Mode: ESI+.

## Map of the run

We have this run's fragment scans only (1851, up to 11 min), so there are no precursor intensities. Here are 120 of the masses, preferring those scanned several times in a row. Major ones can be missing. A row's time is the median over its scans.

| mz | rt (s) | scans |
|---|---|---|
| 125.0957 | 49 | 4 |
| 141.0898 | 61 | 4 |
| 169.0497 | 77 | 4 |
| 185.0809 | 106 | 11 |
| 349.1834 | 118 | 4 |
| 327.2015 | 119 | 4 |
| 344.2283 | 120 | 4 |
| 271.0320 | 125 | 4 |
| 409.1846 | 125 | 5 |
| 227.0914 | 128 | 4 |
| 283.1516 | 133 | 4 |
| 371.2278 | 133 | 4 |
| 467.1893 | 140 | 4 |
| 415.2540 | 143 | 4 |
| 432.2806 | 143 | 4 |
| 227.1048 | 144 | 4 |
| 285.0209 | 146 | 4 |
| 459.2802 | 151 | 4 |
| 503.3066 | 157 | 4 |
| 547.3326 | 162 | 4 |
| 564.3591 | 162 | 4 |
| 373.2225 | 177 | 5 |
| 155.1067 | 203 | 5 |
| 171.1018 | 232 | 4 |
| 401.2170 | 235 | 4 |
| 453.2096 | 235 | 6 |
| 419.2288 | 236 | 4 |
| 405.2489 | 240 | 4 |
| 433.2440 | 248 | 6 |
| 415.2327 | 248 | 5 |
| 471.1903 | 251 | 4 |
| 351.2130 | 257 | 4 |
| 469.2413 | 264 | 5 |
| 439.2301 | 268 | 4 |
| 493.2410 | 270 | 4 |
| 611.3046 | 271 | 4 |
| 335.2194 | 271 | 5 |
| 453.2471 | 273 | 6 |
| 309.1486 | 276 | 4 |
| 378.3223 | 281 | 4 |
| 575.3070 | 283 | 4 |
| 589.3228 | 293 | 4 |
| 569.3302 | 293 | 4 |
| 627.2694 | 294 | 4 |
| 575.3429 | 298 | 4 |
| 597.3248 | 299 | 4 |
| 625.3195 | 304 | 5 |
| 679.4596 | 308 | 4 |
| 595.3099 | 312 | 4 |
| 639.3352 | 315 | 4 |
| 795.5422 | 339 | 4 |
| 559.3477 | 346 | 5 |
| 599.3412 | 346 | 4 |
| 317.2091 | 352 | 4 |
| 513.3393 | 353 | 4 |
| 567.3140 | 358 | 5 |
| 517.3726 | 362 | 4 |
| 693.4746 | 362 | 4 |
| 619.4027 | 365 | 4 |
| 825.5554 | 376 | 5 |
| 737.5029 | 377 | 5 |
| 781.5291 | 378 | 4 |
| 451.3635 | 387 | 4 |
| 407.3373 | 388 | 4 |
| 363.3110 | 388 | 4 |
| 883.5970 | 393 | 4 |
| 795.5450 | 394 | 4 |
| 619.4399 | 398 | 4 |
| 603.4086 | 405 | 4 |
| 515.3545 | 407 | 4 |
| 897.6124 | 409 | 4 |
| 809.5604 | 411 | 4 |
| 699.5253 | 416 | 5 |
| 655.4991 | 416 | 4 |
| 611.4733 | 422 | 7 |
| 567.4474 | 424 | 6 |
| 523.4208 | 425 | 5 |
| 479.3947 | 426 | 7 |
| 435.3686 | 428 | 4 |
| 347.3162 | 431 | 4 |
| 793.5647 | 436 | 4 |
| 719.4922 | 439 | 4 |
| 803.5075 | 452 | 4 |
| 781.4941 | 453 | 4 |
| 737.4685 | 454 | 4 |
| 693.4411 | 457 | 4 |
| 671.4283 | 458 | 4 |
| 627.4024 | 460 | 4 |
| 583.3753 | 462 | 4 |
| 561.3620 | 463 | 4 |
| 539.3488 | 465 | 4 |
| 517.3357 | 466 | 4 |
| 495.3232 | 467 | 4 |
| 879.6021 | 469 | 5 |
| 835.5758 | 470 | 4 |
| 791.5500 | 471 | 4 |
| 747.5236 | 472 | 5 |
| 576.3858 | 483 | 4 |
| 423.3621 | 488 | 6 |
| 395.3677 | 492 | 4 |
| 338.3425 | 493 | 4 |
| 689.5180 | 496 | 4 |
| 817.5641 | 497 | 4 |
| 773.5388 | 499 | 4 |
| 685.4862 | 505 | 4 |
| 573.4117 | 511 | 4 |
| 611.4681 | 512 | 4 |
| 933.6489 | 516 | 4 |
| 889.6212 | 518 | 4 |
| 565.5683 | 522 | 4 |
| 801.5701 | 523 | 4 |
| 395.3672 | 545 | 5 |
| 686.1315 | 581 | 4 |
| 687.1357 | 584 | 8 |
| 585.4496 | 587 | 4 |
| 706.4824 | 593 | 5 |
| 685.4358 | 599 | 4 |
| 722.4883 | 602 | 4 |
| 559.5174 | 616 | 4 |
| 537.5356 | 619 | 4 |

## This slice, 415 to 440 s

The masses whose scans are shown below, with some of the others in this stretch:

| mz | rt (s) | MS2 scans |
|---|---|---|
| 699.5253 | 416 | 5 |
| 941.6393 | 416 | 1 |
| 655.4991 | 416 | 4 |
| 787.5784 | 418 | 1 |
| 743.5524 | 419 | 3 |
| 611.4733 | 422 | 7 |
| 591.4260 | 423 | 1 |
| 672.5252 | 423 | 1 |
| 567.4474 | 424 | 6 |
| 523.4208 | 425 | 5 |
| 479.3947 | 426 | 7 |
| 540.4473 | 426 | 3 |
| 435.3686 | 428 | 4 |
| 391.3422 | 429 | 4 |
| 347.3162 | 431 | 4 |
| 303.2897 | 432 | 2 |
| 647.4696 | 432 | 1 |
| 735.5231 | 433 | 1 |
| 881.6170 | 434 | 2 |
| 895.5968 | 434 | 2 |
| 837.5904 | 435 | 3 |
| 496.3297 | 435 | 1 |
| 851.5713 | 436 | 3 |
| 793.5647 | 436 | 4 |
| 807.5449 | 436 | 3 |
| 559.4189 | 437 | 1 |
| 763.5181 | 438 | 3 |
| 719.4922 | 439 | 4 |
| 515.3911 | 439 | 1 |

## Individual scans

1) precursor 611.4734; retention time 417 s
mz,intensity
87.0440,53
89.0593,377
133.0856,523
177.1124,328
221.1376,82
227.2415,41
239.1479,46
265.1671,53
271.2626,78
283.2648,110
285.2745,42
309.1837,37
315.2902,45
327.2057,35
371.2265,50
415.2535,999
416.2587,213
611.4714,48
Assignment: Tentative composition C32H67O10+. Estimated probability 0.67.
Annotated peaks:
611.4714 precursor
415.2535 C18H39O10+
371.2265 C16H35O9+
315.2902 C19H39O3+
271.2626 C17H35O2+
239.1479 C10H23O6+
221.1376 C10H21O5+
177.1124 C8H17O4+
133.0856 C6H13O3+
89.0593 C4H9O2+
87.0440 C4H7O2+
Possible structures for C32H66O10 [M+H]+ (probability):
CCCCCCCCCCCCCCOCCOCCOCCOCCOCCOCCOCCOCCOCCO (35%)
something else (65%)

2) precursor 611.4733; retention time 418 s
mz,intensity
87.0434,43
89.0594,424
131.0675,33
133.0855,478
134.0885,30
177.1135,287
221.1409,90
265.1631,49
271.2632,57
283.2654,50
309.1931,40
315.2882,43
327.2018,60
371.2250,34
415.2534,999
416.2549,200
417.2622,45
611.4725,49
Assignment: Tentative composition C32H67O10+. Estimated probability 0.67.
Annotated peaks:
611.4725 precursor
415.2534 C18H39O10+
327.2018 C14H31O8+
315.2882 C19H39O3+
271.2632 C17H35O2+
265.1631 C12H25O6+
133.0855 C6H13O3+
89.0594 C4H9O2+
87.0434 C4H7O2+
Possible structures for C32H66O10 [M+H]+ (probability):
CCCCCCCCCCCCCCOCCOCCOCCOCCOCCOCCOCCOCCOCCO (35%)
something else (65%)

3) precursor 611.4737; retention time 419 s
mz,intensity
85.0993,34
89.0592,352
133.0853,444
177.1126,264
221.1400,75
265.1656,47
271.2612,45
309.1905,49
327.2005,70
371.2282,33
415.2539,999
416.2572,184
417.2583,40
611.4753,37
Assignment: Tentative composition C32H67O10+. Estimated probability 0.67.
Annotated peaks:
611.4753 precursor
415.2539 C18H39O10+
327.2005 C14H31O8+
309.1905 C14H29O7+
177.1126 C8H17O4+
133.0853 C6H13O3+
89.0592 C4H9O2+
Possible structures for C32H66O10 [M+H]+ (probability):
CCCCCCCCCCCCCCOCCOCCOCCOCCOCCOCCOCCOCCOCCO (35%)
something else (65%)

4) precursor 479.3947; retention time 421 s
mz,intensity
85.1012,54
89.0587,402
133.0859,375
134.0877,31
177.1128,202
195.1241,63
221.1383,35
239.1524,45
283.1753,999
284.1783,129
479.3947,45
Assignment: C26H55O7+; most likely C26H54O7 as [M+H]+. No structure assigned. A better scan would help confirm this. Estimated probability 0.74.
Annotated peaks:
479.3947 precursor
283.1753 C12H27O7+
85.1012 C6H13+
Possible structures for C26H54O7 [M+H]+ (probability):
3,6,9,12,15,18-Hexaoxadotriacontan-1-ol, CCCCCCCCCCCCCCOCCOCCOCCOCCOCCOCCO (28%)
CCCCCCCCCCOCCOCCOCCOCCOCCOCCCCCCO (3%)
something else (69%)

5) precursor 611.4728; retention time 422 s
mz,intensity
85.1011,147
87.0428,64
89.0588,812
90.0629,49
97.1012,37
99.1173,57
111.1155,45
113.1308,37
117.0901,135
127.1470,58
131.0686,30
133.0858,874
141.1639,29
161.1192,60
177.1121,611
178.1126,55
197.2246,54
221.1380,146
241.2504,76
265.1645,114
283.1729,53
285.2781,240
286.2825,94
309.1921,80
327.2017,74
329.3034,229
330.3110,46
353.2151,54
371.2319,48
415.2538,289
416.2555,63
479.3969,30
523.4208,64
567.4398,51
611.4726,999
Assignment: Likely CCCCCCCCCCCCCCOCCOCCOCCOCCOCCOCCOCCOCCOCCO or a close isomer (C32H66O10, [M+H]+). Estimated probability 0.72. Class: Organooxygen compounds.
Annotated peaks:
611.4726 precursor
523.4208 C28H59O8+ loss of C4H8O2
415.2538 C18H39O10+
353.2151 C16H33O8+
329.3034 C20H41O3+
327.2017 C14H31O8+
285.2781 C18H37O2+
265.1645 C12H25O6+
221.1380 C10H21O5+
177.1121 C8H17O4+
133.0858 C6H13O3+
117.0901 C6H13O2+
99.1173 C7H15+
97.1012 C7H13+
89.0588 C4H9O2+
85.1011 C6H13+

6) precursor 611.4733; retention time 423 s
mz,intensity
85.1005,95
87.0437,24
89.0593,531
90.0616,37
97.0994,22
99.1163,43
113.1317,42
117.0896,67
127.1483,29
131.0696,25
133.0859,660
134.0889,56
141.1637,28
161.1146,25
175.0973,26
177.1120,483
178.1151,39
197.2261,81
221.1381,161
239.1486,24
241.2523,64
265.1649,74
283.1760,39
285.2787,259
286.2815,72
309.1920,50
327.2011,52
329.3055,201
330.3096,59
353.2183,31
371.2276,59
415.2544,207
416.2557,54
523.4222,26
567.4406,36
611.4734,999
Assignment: Likely CCCCCCCCCCCCCCOCCOCCOCCOCCOCCOCCOCCOCCOCCO or a close isomer (C32H66O10, [M+H]+). Estimated probability 0.72. Class: Organooxygen compounds.
Annotated peaks:
611.4734 precursor
415.2544 C18H39O10+
371.2276 C16H35O9+
329.3055 C20H41O3+
327.2011 C14H31O8+
285.2787 C18H37O2+
283.1760 C12H27O7+
265.1649 C12H25O6+
241.2523 C16H33O+
221.1381 C10H21O5+
197.2261 C14H29+
177.1120 C8H17O4+
141.1637 C10H21+
133.0859 C6H13O3+
127.1483 C9H19+
113.1317 C8H17+
99.1163 C7H15+
89.0593 C4H9O2+
85.1005 C6H13+

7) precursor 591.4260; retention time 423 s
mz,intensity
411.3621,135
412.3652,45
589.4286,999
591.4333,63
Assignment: Composition C35H59O7+; not identified further. A better scan would help confirm this. Some main peaks are unassigned, so the spectrum may be mixed.

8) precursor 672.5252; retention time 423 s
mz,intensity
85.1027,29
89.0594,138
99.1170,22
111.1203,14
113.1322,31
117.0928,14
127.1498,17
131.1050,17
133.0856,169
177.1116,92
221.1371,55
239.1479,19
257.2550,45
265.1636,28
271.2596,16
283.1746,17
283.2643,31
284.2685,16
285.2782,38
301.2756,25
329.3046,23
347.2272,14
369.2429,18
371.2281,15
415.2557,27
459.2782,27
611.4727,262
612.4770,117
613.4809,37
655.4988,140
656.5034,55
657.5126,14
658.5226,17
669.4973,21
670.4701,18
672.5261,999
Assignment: C34H74NO11+; most likely C34H70O11 as [M+NH4]+. No structure assigned. Estimated probability 0.90. Class: Organooxygen compounds.
Annotated peaks:
672.5261 precursor
655.4988 C34H71O11+ loss of NH3
611.4727 C32H67O10+ loss of C2H7NO
459.2782 C20H43O11+
371.2281 C16H35O9+
369.2429 C24H33O3+
329.3046 C20H41O3+
285.2782 C18H37O2+
283.1746 C12H27O7+
265.1636 C12H25O6+
239.1479 C10H23O6+
221.1371 C10H21O5+
177.1116 C8H17O4+
133.0856 C6H13O3+
113.1322 C8H17+
99.1170 C7H15+
89.0594 C4H9O2+
Possible structures for C34H70O11 [M+NH4]+ (probability):
CCCCCCCCCCCCCCOCCOCCOCCOCCOCCOCCOCCOCCOCCOCCO (49%)
something else (51%)

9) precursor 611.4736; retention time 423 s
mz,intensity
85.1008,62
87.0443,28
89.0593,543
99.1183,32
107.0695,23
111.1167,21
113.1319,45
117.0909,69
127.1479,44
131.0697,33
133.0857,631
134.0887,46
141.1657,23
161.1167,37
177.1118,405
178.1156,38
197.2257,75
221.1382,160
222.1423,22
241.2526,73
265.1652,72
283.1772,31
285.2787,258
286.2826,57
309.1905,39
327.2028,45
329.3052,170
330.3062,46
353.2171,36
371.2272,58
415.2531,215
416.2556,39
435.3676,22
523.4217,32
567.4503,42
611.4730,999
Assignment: Likely CCCCCCCCCCCCCCOCCOCCOCCOCCOCCOCCOCCOCCOCCO or a close isomer (C32H66O10, [M+H]+). Estimated probability 0.72. Class: Organooxygen compounds.
Annotated peaks:
611.4730 precursor
523.4217 C28H59O8+ loss of C4H8O2
415.2531 C18H39O10+
371.2272 C16H35O9+
353.2171 C16H33O8+
329.3052 C20H41O3+
309.1905 C14H29O7+
285.2787 C18H37O2+
265.1652 C12H25O6+
241.2526 C16H33O+
221.1382 C10H21O5+
197.2257 C14H29+
177.1118 C8H17O4+
161.1167 C8H17O3+
133.0857 C6H13O3+
131.0697 C6H11O3+
127.1479 C9H19+
117.0909 C6H13O2+
113.1319 C8H17+
89.0593 C4H9O2+
87.0443 C4H7O2+
85.1008 C6H13+

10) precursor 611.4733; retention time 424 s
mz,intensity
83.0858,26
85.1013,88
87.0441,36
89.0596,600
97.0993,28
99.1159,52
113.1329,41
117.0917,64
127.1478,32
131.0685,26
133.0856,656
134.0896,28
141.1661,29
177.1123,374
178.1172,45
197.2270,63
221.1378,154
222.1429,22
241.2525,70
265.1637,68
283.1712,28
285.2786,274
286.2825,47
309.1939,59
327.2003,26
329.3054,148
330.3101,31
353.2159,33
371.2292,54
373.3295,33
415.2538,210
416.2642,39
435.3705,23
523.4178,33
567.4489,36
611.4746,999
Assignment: Likely CCCCCCCCCCCCCCOCCOCCOCCOCCOCCOCCOCCOCCOCCO or a close isomer (C32H66O10, [M+H]+). Estimated probability 0.72. Class: Organooxygen compounds.
Annotated peaks:
611.4746 precursor
523.4178 C28H59O8+ loss of C4H8O2
415.2538 C18H39O10+
373.3295 C22H45O4+
353.2159 C16H33O8+
329.3054 C20H41O3+
285.2786 C18H37O2+
265.1637 C12H25O6+
241.2525 C16H33O+
221.1378 C10H21O5+
197.2270 C14H29+
177.1123 C8H17O4+
133.0856 C6H13O3+
127.1478 C9H19+
117.0917 C6H13O2+
113.1329 C8H17+
99.1159 C7H15+
89.0596 C4H9O2+
87.0441 C4H7O2+
85.1013 C6H13+

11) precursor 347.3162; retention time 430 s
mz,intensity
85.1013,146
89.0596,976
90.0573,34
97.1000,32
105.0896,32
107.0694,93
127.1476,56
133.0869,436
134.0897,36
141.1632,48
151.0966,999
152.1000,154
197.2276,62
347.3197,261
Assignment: Likely 2-[2-(2-tetradecoxyethoxy)ethoxy]ethanol, CCCCCCCCCCCCCCOCCOCCOCCO or a close isomer (C20H42O4, [M+H]+). Estimated probability 0.72.
Annotated peaks:
151.0966 C6H15O4+
141.1632 C10H21+
127.1476 C9H19+
107.0694 C4H11O3+
85.1013 C6H13+

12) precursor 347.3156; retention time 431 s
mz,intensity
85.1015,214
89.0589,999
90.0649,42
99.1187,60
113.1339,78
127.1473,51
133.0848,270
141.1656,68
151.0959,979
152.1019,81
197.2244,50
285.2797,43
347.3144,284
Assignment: C20H43O4+; most likely C20H42O4 as [M+H]+. No structure assigned. A better scan would help confirm this. Estimated probability 0.88.
Annotated peaks:
347.3144 precursor
285.2797 C18H37O2+ loss of C2H6O2
151.0959 C6H15O4+
127.1473 C9H19+
85.1015 C6H13+
Possible structures for C20H42O4 [M+H]+ (probability):
2-[2-(2-tetradecoxyethoxy)ethoxy]ethanol, CCCCCCCCCCCCCCOCCOCCOCCO (35%)
2-[2-(2-tetradecan-5-yloxyethoxy)ethoxy]ethanol, CCCCCCCCCC(CCCC)OCCOCCOCCO (3%)
something else (62%)

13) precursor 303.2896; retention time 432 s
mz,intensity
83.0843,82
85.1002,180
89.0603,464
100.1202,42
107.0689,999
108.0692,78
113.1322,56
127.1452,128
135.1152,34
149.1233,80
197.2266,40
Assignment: Tentative composition C18H39O3+. A better scan would help confirm this.

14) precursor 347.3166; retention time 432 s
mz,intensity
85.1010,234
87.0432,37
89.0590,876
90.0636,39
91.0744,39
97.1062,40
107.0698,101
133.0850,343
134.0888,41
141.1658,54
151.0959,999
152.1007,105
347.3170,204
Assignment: Likely 2-[2-(2-tetradecoxyethoxy)ethoxy]ethanol, CCCCCCCCCCCCCCOCCOCCOCCO or a close isomer (C20H42O4, [M+H]+). Estimated probability 0.72. Class: Organooxygen compounds.
Annotated peaks:
347.3170 precursor
151.0959 C6H15O4+
107.0698 C4H11O3+
85.1010 C6H13+

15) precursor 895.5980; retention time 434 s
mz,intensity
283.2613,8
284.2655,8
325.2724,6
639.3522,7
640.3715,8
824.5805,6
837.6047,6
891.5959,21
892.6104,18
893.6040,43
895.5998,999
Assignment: Tentative composition C44H88NaO16+. Another ion of the same compound would help confirm this.

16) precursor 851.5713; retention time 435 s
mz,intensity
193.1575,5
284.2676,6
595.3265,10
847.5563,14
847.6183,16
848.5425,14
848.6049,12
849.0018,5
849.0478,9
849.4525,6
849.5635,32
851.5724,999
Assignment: Tentative composition C42H84NaO15+. Another ion of the same compound would help confirm this.

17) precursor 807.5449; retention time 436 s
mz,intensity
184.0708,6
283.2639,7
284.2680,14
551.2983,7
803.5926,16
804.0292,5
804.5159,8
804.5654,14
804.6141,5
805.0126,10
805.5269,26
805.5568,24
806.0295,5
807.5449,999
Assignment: Tentative composition C40H80NaO14+. Another ion of the same compound would help confirm this.

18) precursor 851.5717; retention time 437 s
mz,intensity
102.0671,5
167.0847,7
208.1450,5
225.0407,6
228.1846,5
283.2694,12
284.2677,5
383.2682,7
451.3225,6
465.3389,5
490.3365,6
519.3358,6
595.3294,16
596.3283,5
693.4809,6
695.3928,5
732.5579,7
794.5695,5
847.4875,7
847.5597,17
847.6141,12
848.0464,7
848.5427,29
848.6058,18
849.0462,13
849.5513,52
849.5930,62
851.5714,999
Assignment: Tentative composition C42H84NaO15+. Another ion of the same compound would help confirm this.

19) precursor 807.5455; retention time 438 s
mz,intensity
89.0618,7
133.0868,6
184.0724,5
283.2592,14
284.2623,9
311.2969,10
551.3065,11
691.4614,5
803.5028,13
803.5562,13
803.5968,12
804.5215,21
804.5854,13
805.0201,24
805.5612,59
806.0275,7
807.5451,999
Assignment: Tentative composition C40H80NaO14+. Another ion of the same compound would help confirm this.

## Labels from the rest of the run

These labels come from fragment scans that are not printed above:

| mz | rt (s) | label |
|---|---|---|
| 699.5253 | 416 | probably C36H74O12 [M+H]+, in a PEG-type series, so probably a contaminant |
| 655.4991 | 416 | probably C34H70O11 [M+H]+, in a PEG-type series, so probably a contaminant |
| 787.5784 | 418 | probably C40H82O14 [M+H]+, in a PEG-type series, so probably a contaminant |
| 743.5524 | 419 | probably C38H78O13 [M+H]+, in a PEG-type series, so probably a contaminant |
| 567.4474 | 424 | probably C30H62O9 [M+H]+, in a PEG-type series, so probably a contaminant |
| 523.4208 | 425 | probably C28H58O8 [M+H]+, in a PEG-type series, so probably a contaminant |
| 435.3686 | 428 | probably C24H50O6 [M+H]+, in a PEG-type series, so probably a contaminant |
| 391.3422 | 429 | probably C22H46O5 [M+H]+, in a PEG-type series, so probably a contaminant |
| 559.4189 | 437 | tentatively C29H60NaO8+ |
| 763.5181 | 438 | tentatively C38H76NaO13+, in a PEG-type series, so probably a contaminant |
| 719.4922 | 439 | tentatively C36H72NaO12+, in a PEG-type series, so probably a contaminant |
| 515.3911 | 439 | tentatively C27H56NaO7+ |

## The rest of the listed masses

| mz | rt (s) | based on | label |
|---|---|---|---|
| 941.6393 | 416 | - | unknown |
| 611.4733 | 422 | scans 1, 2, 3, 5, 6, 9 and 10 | likely CCCCCCCCCCCCCCOCCOCCOCCOCCOCCOCCOCCOCCOCCO or an isomer, C32H66O10 [M+H]+, usually a lab contaminant |
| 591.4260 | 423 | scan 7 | probably C35H59O7+ (the spectrum may be mixed) |
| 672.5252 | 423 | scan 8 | probably C34H70O11 [M+NH4]+ |
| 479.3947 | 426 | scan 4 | probably C26H54O7 [M+H]+, in a PEG-type series, so probably a contaminant |
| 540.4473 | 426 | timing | probably [M+NH4]+ of the molecule that gives 523.4208 (C28H58O8), in a PEG-type series, so probably a contaminant |
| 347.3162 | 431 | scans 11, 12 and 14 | likely 2-[2-(2-tetradecoxyethoxy)ethoxy]ethanol or an isomer, C20H42O4 [M+H]+, usually a lab contaminant |
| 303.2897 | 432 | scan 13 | tentatively C18H39O3+, in a PEG-type series, so probably a contaminant |
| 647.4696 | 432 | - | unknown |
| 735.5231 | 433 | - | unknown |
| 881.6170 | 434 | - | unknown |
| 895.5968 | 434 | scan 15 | tentatively C44H88NaO16+, in a PEG-type series, so probably a contaminant |
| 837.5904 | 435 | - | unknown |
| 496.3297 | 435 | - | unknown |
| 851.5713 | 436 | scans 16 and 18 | tentatively C42H84NaO15+, in a PEG-type series, so probably a contaminant |
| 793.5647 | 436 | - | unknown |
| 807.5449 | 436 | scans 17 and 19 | tentatively C40H80NaO14+, in a PEG-type series, so probably a contaminant |

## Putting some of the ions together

- At 425 s, 2 masses probably come from one molecule, C28H58O8, in a PEG-type series, so probably a contaminant: 523.4208 [M+H]+ and 540.4473 [M+NH4]+.